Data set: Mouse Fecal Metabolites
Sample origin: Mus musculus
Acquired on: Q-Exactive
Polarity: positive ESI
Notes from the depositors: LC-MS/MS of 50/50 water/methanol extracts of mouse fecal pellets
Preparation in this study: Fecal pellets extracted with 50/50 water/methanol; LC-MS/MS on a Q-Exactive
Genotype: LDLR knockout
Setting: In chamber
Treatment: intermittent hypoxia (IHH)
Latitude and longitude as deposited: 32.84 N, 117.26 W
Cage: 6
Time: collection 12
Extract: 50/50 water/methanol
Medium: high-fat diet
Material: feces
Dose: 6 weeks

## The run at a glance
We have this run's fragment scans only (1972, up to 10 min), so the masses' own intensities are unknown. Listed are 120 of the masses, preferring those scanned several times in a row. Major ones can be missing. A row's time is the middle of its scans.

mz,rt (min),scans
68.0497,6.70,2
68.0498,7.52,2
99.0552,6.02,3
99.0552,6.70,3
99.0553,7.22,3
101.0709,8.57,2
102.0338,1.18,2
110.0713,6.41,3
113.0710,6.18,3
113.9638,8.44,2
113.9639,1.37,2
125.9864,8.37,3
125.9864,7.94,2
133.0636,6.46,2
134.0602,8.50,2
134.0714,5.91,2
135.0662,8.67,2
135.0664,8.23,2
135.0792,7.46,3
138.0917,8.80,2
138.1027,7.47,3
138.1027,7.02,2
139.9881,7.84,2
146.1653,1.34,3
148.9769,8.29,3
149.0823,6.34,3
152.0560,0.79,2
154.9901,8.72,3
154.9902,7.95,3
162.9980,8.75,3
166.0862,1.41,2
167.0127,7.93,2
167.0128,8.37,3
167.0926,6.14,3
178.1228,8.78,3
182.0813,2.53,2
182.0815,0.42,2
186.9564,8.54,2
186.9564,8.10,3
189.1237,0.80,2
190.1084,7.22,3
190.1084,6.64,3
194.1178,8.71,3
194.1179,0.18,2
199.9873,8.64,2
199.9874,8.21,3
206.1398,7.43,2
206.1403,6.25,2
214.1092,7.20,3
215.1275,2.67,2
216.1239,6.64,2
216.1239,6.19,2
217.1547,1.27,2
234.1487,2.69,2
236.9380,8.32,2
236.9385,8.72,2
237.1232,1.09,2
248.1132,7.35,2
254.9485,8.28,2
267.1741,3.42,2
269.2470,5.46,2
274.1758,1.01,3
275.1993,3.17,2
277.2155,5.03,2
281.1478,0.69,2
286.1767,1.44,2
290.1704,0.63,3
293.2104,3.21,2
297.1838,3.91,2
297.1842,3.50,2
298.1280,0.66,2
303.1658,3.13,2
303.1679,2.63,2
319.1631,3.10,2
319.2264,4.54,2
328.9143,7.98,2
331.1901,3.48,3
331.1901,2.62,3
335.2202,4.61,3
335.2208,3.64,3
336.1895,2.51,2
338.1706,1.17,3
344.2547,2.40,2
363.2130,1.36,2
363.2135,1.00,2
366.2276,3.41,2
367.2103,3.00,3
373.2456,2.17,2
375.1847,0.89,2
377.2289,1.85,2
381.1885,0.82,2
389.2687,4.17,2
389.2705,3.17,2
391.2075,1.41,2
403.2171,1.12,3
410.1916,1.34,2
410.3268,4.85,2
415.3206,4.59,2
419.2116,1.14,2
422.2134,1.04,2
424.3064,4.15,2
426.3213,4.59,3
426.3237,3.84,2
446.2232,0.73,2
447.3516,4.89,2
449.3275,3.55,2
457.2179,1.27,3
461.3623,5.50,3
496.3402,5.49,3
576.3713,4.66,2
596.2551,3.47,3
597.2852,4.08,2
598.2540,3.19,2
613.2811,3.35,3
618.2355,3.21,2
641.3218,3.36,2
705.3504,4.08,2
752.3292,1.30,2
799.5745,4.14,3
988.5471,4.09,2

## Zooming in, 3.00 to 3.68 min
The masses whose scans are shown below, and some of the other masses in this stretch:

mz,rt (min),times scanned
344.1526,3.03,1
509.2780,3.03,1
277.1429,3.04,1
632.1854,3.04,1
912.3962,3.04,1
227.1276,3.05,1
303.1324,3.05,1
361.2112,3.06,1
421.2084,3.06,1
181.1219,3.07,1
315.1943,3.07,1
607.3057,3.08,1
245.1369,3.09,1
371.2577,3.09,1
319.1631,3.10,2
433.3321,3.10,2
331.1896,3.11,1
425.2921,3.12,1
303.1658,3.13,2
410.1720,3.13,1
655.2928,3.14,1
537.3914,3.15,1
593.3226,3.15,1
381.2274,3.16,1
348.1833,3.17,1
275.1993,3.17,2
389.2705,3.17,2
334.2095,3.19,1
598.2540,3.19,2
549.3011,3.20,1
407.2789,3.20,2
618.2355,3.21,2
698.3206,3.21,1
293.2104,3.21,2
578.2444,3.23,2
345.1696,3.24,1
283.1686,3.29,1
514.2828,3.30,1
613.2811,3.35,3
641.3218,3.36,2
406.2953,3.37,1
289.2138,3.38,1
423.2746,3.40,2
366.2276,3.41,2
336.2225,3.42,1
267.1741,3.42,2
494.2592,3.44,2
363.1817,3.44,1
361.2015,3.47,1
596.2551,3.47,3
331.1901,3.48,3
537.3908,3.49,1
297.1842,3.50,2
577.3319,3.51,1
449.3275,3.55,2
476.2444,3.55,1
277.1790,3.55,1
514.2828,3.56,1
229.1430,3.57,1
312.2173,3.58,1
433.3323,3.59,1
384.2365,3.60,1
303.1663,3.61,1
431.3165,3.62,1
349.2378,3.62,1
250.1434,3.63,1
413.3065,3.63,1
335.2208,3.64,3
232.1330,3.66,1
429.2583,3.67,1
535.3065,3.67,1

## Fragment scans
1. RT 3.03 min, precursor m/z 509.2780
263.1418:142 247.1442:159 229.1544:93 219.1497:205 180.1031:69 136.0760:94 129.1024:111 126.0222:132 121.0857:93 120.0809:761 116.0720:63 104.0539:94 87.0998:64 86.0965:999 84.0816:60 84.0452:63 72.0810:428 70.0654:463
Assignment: Small ions: 120.0809 C8H10N+, 86.0965 C5H12N+, 84.0816 C5H10N+, 84.0452 C4H6NO+, 72.0810 C4H10N+, 70.0654 C4H8N+.

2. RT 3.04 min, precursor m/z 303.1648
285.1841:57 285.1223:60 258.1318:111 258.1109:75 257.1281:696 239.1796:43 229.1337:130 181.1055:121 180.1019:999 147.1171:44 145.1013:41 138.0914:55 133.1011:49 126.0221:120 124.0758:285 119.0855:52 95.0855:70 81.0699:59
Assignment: Small ions: 95.0855 C7H11+, 81.0699 C6H9+.

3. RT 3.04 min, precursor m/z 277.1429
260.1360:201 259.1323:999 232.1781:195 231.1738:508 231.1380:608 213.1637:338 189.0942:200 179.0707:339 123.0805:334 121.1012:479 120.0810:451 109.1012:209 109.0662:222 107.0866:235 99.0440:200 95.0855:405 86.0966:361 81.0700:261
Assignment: Mass differences fit H2O to 259.1323, CH2O2 to 231.1380. Small ions: 121.1012 C9H13+, 120.0810 C8H10N+, 109.1012 C8H13+, 107.0866 C8H11+, 95.0855 C7H11+, 86.0966 C5H12N+, 81.0700 C6H9+.

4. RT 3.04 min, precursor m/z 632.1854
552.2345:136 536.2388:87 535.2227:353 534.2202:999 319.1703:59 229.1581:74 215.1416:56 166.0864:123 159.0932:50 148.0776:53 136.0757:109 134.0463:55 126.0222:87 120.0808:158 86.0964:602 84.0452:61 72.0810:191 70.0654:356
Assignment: Small ions: 120.0808 C8H10N+, 86.0964 C5H12N+, 84.0452 C4H6NO+, 72.0810 C4H10N+, 70.0654 C4H8N+.

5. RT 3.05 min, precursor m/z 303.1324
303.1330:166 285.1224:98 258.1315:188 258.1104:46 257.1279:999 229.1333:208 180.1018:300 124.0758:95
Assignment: C16H19N2O4+; most likely C16H18N2O4 as [M+H]+. No structure assigned.
Fragment ions: 124.0758: C7H10NO+; 180.1018: C10H14NO2+; 229.1333: C14H17N2O+ (C2H2O3 lost); 257.1279: C15H17N2O2+ (CH2O2 lost); 285.1224: C16H17N2O3+ (H2O lost); 303.1330: precursor

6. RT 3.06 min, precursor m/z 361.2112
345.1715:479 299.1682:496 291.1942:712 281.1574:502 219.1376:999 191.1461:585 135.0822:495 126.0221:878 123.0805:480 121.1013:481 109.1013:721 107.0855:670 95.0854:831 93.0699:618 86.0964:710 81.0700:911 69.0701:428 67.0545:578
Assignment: Tentative composition C20H29N2O4+. Another ion of the same compound would help confirm this.
Fragment ions: 67.0545: C5H7+; 69.0701: C5H9+; 81.0700: C6H9+; 86.0964: C5H12N+; 93.0699: C7H9+; 95.0854: C7H11+; 107.0855: C8H11+; 109.1013: C8H13+; 121.1013: C9H13+; 123.0805: C8H11O+; 219.1376: C14H19O2+; 291.1942: C18H27O3+ (C2H2N2O lost)

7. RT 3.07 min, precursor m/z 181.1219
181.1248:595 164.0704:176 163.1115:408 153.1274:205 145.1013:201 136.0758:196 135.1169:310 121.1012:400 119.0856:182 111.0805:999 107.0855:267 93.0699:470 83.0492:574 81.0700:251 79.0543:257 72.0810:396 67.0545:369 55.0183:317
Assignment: Mass differences fit H2O to 163.1115, CO to 153.1274, CH2O2 to 135.1169, C2H4O2 to 121.1012. Small ions: 135.1169 C10H15+, 121.1012 C9H13+, 119.0856 C9H11+, 107.0855 C8H11+, 93.0699 C7H9+, 81.0700 C6H9+, 79.0543 C6H7+, 72.0810 C4H10N+, 67.0545 C5H7+, 55.0183 C3H3O+.

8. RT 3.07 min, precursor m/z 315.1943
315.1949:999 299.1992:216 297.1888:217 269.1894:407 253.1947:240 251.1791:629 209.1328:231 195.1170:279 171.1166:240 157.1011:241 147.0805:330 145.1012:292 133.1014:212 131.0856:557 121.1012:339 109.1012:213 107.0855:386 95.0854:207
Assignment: Mass differences fit CH2O2 to 269.1894, CH2O2 + H2O to 251.1791. Small ions: 171.1166 C13H15+, 157.1011 C12H13+, 145.1012 C11H13+, 133.1014 C10H13+, 131.0856 C10H11+, 121.1012 C9H13+, 109.1012 C8H13+, 107.0855 C8H11+, 95.0854 C7H11+.

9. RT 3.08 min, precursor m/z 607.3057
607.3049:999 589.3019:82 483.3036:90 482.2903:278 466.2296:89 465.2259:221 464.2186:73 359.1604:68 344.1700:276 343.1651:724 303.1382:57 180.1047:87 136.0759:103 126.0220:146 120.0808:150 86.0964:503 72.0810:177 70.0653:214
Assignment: Small ions: 120.0808 C8H10N+, 86.0964 C5H12N+, 72.0810 C4H10N+, 70.0653 C4H8N+.

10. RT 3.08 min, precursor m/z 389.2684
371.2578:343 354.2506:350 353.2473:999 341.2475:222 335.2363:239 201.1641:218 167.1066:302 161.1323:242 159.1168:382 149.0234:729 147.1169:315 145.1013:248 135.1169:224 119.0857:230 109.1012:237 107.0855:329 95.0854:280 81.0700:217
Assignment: Mass differences fit H2O to 371.2578, 2 H2O to 353.2473, 3 H2O to 335.2363. Small ions: 161.1323 C12H17+, 159.1168 C12H15+, 147.1169 C11H15+, 145.1013 C11H13+, 135.1169 C10H15+, 119.0857 C9H11+, 109.1012 C8H13+, 107.0855 C8H11+, 95.0854 C7H11+, 81.0700 C6H9+.

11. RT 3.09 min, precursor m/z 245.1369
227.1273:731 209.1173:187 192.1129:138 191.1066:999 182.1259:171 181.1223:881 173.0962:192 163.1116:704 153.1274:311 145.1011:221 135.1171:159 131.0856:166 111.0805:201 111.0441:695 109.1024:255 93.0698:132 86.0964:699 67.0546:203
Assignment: Mass differences fit H2O to 227.1273, 3 H2O to 191.1066. Small ions: 145.1011 C11H13+, 135.1171 C10H15+, 131.0856 C10H11+, 93.0698 C7H9+, 86.0964 C5H12N+, 67.0546 C5H7+.

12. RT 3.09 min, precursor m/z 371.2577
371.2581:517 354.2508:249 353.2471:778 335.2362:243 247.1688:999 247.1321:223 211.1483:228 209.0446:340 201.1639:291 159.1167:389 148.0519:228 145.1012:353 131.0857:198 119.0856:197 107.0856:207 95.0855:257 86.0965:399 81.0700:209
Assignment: Mass differences fit H2O to 353.2471, 2 H2O to 335.2362. Small ions: 159.1167 C12H15+, 145.1012 C11H13+, 131.0857 C10H11+, 119.0856 C9H11+, 107.0856 C8H11+, 95.0855 C7H11+, 86.0965 C5H12N+, 81.0700 C6H9+.

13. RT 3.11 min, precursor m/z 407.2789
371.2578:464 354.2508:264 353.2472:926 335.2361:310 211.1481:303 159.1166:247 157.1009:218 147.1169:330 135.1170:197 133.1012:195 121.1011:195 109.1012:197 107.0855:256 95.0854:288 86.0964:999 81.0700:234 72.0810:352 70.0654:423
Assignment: Mass differences fit 2 H2O to 371.2578, 3 H2O to 353.2472. Small ions: 159.1166 C12H15+, 157.1009 C12H13+, 147.1169 C11H15+, 135.1170 C10H15+, 133.1012 C10H13+, 121.1011 C9H13+, 109.1012 C8H13+, 107.0855 C8H11+, 95.0854 C7H11+, 86.0964 C5H12N+, 81.0700 C6H9+, 72.0810 C4H10N+, 70.0654 C4H8N+.

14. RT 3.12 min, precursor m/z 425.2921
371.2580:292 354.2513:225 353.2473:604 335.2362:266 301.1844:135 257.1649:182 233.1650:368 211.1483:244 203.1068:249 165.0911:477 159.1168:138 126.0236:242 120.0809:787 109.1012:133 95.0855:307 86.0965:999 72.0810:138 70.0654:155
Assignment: Small ions: 159.1168 C12H15+, 120.0809 C8H10N+, 109.1012 C8H13+, 95.0855 C7H11+, 86.0965 C5H12N+, 72.0810 C4H10N+, 70.0654 C4H8N+.

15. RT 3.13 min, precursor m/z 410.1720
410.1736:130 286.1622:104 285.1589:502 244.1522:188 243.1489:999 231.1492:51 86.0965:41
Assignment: Tentative composition C19H28N3O5S+.
Fragment ions: 86.0965: C5H12N+; 231.1492: C14H19N2O+; 243.1489: C15H19N2O+; 285.1589: C17H21N2O2+; 410.1736: precursor

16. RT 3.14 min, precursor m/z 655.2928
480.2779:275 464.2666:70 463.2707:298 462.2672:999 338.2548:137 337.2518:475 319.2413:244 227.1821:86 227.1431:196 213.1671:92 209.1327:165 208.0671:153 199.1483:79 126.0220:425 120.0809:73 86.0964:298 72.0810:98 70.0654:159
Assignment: C28H51N2O11S2+; most likely C28H47NO11S2 as [M+NH4]+. No structure assigned.
Fragment ions: 70.0654: C4H8N+; 72.0810: C4H10N+; 86.0964: C5H12N+; 120.0809: C8H10N+; 126.0220: C2H8NO3S+; 199.1483: C15H19+; 208.0671: C10H12N2OS+•; 213.1671: C13H25S+; 227.1431: C16H19O+; 227.1821: C14H27S+

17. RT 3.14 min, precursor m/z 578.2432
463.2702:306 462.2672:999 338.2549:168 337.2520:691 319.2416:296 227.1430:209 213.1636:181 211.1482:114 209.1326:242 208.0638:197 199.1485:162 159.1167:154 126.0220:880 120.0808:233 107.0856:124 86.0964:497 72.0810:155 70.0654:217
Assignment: Tentatively 3-Sulfocholyltaurine, CC(CCC(=O)NCCS(=O)(=O)O)C1CCC2C3C(O)CC4CC(OS(=O)(=O)O)CCC4(C)C3CC(O)C12C or a related isomer (C26H45NO10S2, [M+H-H2O]+).
Fragment ions: 70.0654: C4H8N+; 72.0810: C4H10N+; 86.0964: C5H12N+; 107.0856: C8H11+; 120.0808: C8H10N+; 126.0220: C2H8NO3S+; 159.1167: C12H15+; 199.1485: C15H19+; 208.0638: C7H14NO4S+; 209.1326: C16H17+; 211.1482: C16H19+; 213.1636: C16H21+; 227.1430: C16H19O+; 319.2416: C24H31+; 337.2520: C24H33O+; 462.2672: C22H40NO9+
Possible structures (probability): 3-Sulfocholyltaurine, CC(CCC(=O)NCCS(=O)(=O)O)C1CCC2C3C(O)CC4CC(OS(=O)(=O)O)CCC4(C)C3CC(O)C12C as [M+H-H2O]+ (20%); CC(CCC(=O)NCCS(=O)(=O)O)C1CCC2C3C(OS(=O)(=O)O)CC4CC(O)CCC4(C)C3CC(O)C12C as [M+H-H2O]+ (7%); CC(CCC(=O)NCCS(=O)(=O)O)C1CCC2C3C(O)C=C4CC(OS(=O)(=O)O)CCC4(C)C3CCC12C as [M+H]+ (6%); not listed (67%)

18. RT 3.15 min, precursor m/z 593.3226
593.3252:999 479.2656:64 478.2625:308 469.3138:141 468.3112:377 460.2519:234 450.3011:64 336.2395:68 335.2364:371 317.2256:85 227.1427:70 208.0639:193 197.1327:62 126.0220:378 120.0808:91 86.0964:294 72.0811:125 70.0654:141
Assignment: Small ions: 120.0808 C8H10N+, 86.0964 C5H12N+, 72.0811 C4H10N+, 70.0654 C4H8N+. Tentative formulas, best first: C34H45N2O7+ 0.12; C31H49N2O7S+ 0.09.

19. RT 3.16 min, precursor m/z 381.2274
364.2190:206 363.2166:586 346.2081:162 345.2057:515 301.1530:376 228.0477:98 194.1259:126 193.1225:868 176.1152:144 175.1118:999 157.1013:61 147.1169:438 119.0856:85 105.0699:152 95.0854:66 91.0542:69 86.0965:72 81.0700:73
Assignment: C21H33O6+; most likely C21H32O6 as [M+H]+. No structure assigned.
Fragment ions: 81.0700: C6H9+; 91.0542: C7H7+; 95.0854: C7H11+; 105.0699: C8H9+; 119.0856: C9H11+; 147.1169: C11H15+; 157.1013: C12H13+; 175.1118: C12H15O+; 193.1225: C12H17O2+; 345.2057: C21H29O4+ (2 H2O lost); 363.2166: C21H31O5+ (H2O lost)

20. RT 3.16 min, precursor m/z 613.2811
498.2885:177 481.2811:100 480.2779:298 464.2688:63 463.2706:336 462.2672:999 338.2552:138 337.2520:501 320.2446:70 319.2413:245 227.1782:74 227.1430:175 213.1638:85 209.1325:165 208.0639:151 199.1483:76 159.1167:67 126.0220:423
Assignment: Tentatively 3-Sulfocholyltaurine, CC(CCC(=O)NCCS(=O)(=O)O)C1CCC2C3C(O)CC4CC(OS(=O)(=O)O)CCC4(C)C3CC(O)C12C or a related isomer (C26H45NO10S2, [M+NH4]+).
Fragment ions: 126.0220: C2H8NO3S+; 159.1167: C12H15+; 199.1483: C15H19+; 208.0639: C7H14NO4S+; 213.1638: C16H21+; 227.1430: C16H19O+; 227.1782: C17H23+; 462.2672: C22H40NO9+; 498.2885: C23H48NO6S2+
Possible structures for C26H45NO10S2 [M+NH4]+ (probability): 3-Sulfocholyltaurine, CC(CCC(=O)NCCS(=O)(=O)O)C1CCC2C3C(O)CC4CC(OS(=O)(=O)O)CCC4(C)C3CC(O)C12C (28%); CC(CCC(=O)NCCS(=O)(=O)O)C1CCC2C3C(OS(=O)(=O)O)CC4CC(O)CCC4(C)C3CC(O)C12C (14%); CC(CCC(=O)NCCS(=O)(=O)O)C1CCC2C3C(O)CC4CC(O)CCC4(C)C3CC(OS(=O)(=O)O)C12C (in silico) (3%); not listed (55%)

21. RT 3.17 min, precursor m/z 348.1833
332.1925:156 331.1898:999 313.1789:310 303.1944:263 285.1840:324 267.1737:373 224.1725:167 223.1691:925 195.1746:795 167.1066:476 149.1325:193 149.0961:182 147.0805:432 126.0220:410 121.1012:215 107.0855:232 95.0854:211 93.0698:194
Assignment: Tentative composition C16H30NO5S+.
Fragment ions: 93.0698: C7H9+; 95.0854: C7H11+; 107.0855: C8H11+; 121.1012: C9H13+; 126.0220: C2H8NO3S+; 147.0805: C10H11O+; 149.0961: C10H13O+; 149.1325: C11H17+; 167.1066: C10H15O2+; 195.1746: C13H23O+; 223.1691: C14H23O2+

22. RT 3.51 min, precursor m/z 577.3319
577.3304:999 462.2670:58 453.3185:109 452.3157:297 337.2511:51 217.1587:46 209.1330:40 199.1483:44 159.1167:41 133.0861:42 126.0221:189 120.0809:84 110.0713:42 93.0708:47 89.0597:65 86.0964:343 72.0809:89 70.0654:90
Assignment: Tentative composition C31H49N2O6S+. Class: Steroids and steroid derivatives.
Fragment ions: 70.0654: C4H8N+; 72.0809: C4H10N+; 86.0964: C5H12N+; 93.0708: C7H9+; 120.0809: C8H10N+; 126.0221: C2H8NO3S+; 159.1167: C12H15+; 199.1483: C15H19+; 217.1587: C15H21O+; 452.3157: C29H42NO3+; 577.3304: precursor

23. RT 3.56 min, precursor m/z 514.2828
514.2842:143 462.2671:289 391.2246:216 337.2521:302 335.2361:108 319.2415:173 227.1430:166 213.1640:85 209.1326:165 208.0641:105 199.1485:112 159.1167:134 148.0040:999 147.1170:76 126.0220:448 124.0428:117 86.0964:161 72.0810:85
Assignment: Tentative composition C26H44NO7S+. Class: Steroids and steroid derivatives.
Fragment ions: 72.0810: C4H10N+; 86.0964: C5H12N+; 124.0428: C3H10NO2S+; 126.0220: C2H8NO3S+; 147.1170: C11H15+; 159.1167: C12H15+; 199.1485: C15H19+; 208.0641: C7H14NO4S+; 209.1326: C16H17+; 213.1640: C16H21+; 227.1430: C16H19O+; 319.2415: C24H31+; 335.2361: C24H31O+; 337.2521: C24H33O+; 514.2842: precursor

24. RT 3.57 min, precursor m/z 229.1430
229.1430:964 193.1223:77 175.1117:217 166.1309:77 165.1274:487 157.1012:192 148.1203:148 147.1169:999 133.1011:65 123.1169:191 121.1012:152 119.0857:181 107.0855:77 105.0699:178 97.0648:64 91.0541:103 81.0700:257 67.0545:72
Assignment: Probably FA 12:2;O2, C12H20O4, as [M+H]+.
Fragment ions: 67.0545: C5H7+; 81.0700: C6H9+; 91.0541: C7H7+; 97.0648: C6H9O+; 105.0699: C8H9+; 107.0855: C8H11+; 119.0857: C9H11+; 121.1012: C9H13+; 123.1169: C9H15+; 133.1011: C10H13+; 147.1169: C11H15+; 157.1012: C12H13+; 165.1274: C11H17O+ (CH2O2 + H2O lost); 175.1117: C12H15O+ (3 H2O lost); 193.1223: C12H17O2+ (2 H2O lost); 229.1430: precursor

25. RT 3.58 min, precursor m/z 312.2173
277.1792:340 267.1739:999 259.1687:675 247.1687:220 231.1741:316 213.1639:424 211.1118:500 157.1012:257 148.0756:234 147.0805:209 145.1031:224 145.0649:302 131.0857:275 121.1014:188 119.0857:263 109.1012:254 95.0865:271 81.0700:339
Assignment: Ion formula C17H30NO4+; adduct and structure open.
Fragment ions: 81.0700: C6H9+; 95.0865: C7H11+; 109.1012: C8H13+; 119.0857: C9H11+; 121.1014: C9H13+; 131.0857: C10H11+; 145.0649: C10H9O+; 147.0805: C10H11O+; 157.1012: C12H13+; 213.1639: C16H21+; 231.1741: C16H23O+; 247.1687: C16H23O2+; 259.1687: C17H23O2+ (2 H2O + NH3 lost); 277.1792: C17H25O3+ (H2O + NH3 lost)

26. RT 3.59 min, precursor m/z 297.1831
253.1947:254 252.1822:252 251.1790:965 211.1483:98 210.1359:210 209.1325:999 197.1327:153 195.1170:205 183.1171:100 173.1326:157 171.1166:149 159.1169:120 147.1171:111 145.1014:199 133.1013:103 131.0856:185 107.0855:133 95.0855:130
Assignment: Mass differences fit CO2 to 253.1947, CH2O2 to 251.1790. Small ions: 173.1326 C13H17+, 171.1166 C13H15+, 159.1169 C12H15+, 147.1171 C11H15+, 145.1014 C11H13+, 133.1013 C10H13+, 131.0856 C10H11+, 107.0855 C8H11+, 95.0855 C7H11+. Tentative formulas, best first: C20H25O2+ 0.45. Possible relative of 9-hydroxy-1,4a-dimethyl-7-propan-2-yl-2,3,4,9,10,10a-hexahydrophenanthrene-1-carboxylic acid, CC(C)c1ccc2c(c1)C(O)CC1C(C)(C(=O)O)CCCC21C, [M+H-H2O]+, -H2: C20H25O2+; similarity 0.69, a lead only.

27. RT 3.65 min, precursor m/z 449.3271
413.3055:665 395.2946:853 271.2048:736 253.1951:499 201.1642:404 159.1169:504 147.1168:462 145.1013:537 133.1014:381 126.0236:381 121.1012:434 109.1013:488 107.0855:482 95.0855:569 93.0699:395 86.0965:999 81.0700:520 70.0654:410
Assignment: Mass differences fit 2 H2O to 413.3055, 3 H2O to 395.2946. Small ions: 159.1169 C12H15+, 147.1168 C11H15+, 145.1013 C11H13+, 133.1014 C10H13+, 121.1012 C9H13+, 109.1013 C8H13+, 107.0855 C8H11+, 95.0855 C7H11+, 93.0699 C7H9+, 86.0965 C5H12N+, 81.0700 C6H9+, 70.0654 C4H8N+.

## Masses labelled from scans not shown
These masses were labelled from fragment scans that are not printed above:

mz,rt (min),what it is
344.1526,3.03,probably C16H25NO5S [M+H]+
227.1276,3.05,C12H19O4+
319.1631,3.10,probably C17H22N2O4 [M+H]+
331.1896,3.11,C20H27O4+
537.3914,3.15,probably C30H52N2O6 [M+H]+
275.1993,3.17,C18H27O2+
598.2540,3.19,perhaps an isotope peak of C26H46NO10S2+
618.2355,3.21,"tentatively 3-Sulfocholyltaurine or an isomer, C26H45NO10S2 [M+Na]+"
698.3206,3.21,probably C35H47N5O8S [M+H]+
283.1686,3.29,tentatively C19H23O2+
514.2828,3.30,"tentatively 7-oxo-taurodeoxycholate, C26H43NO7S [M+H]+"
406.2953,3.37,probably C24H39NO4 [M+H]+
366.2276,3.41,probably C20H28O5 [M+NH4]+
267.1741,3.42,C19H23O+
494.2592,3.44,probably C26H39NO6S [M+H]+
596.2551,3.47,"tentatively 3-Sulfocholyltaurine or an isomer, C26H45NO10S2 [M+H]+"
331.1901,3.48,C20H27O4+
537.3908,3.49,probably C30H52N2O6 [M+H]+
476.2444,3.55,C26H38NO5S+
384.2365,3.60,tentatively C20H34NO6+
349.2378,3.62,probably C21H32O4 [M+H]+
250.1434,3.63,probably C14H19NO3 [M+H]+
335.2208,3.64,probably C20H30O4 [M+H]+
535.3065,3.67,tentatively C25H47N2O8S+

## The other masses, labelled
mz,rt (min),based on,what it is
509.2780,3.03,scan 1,not assigned
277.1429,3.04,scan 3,not assigned
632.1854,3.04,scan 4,not assigned
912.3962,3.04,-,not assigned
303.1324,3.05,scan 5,probably C16H18N2O4 [M+H]+
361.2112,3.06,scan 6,tentatively C20H29N2O4+
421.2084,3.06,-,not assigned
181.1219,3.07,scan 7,not assigned
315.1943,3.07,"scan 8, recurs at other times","not assigned (perhaps background, or a peak's tail)"
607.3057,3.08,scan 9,not assigned
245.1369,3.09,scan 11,not assigned
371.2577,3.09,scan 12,not assigned
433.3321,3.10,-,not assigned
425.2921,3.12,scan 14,not assigned
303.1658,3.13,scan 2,not assigned
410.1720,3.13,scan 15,tentatively C19H28N3O5S+
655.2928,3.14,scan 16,probably C28H47NO11S2 [M+NH4]+
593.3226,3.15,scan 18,not assigned
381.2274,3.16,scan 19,probably C21H32O6 [M+H]+
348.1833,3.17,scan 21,tentatively C16H30NO5S+
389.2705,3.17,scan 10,not assigned
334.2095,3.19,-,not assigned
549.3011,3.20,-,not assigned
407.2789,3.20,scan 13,not assigned
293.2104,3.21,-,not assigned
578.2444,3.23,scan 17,"tentatively 3-Sulfocholyltaurine or an isomer, C26H45NO10S2 [M+H-H2O]+"
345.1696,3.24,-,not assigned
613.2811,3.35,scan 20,"tentatively 3-Sulfocholyltaurine or an isomer, C26H45NO10S2 [M+NH4]+"
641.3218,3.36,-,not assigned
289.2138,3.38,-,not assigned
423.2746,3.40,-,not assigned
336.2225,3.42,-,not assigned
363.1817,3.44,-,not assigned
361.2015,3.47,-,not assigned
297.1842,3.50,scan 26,not assigned
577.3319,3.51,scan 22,tentatively C31H49N2O6S+
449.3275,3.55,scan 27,not assigned
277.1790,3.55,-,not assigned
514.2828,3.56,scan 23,tentatively C26H44NO7S+
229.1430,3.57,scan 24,"likely FA 12:2;O2, C12H20O4 [M+H]+"
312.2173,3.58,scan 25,C17H30NO4+
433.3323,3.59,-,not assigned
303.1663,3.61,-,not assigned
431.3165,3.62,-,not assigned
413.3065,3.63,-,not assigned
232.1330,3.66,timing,probably [M+H-H2O]+ of the molecule that gives 250.1434 (C14H19NO3)
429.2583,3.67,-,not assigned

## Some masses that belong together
- At 3.63 min, 2 masses probably come from one molecule, C14H19NO3: 250.1434 [M+H]+ and 232.1330 [M+H-H2O]+.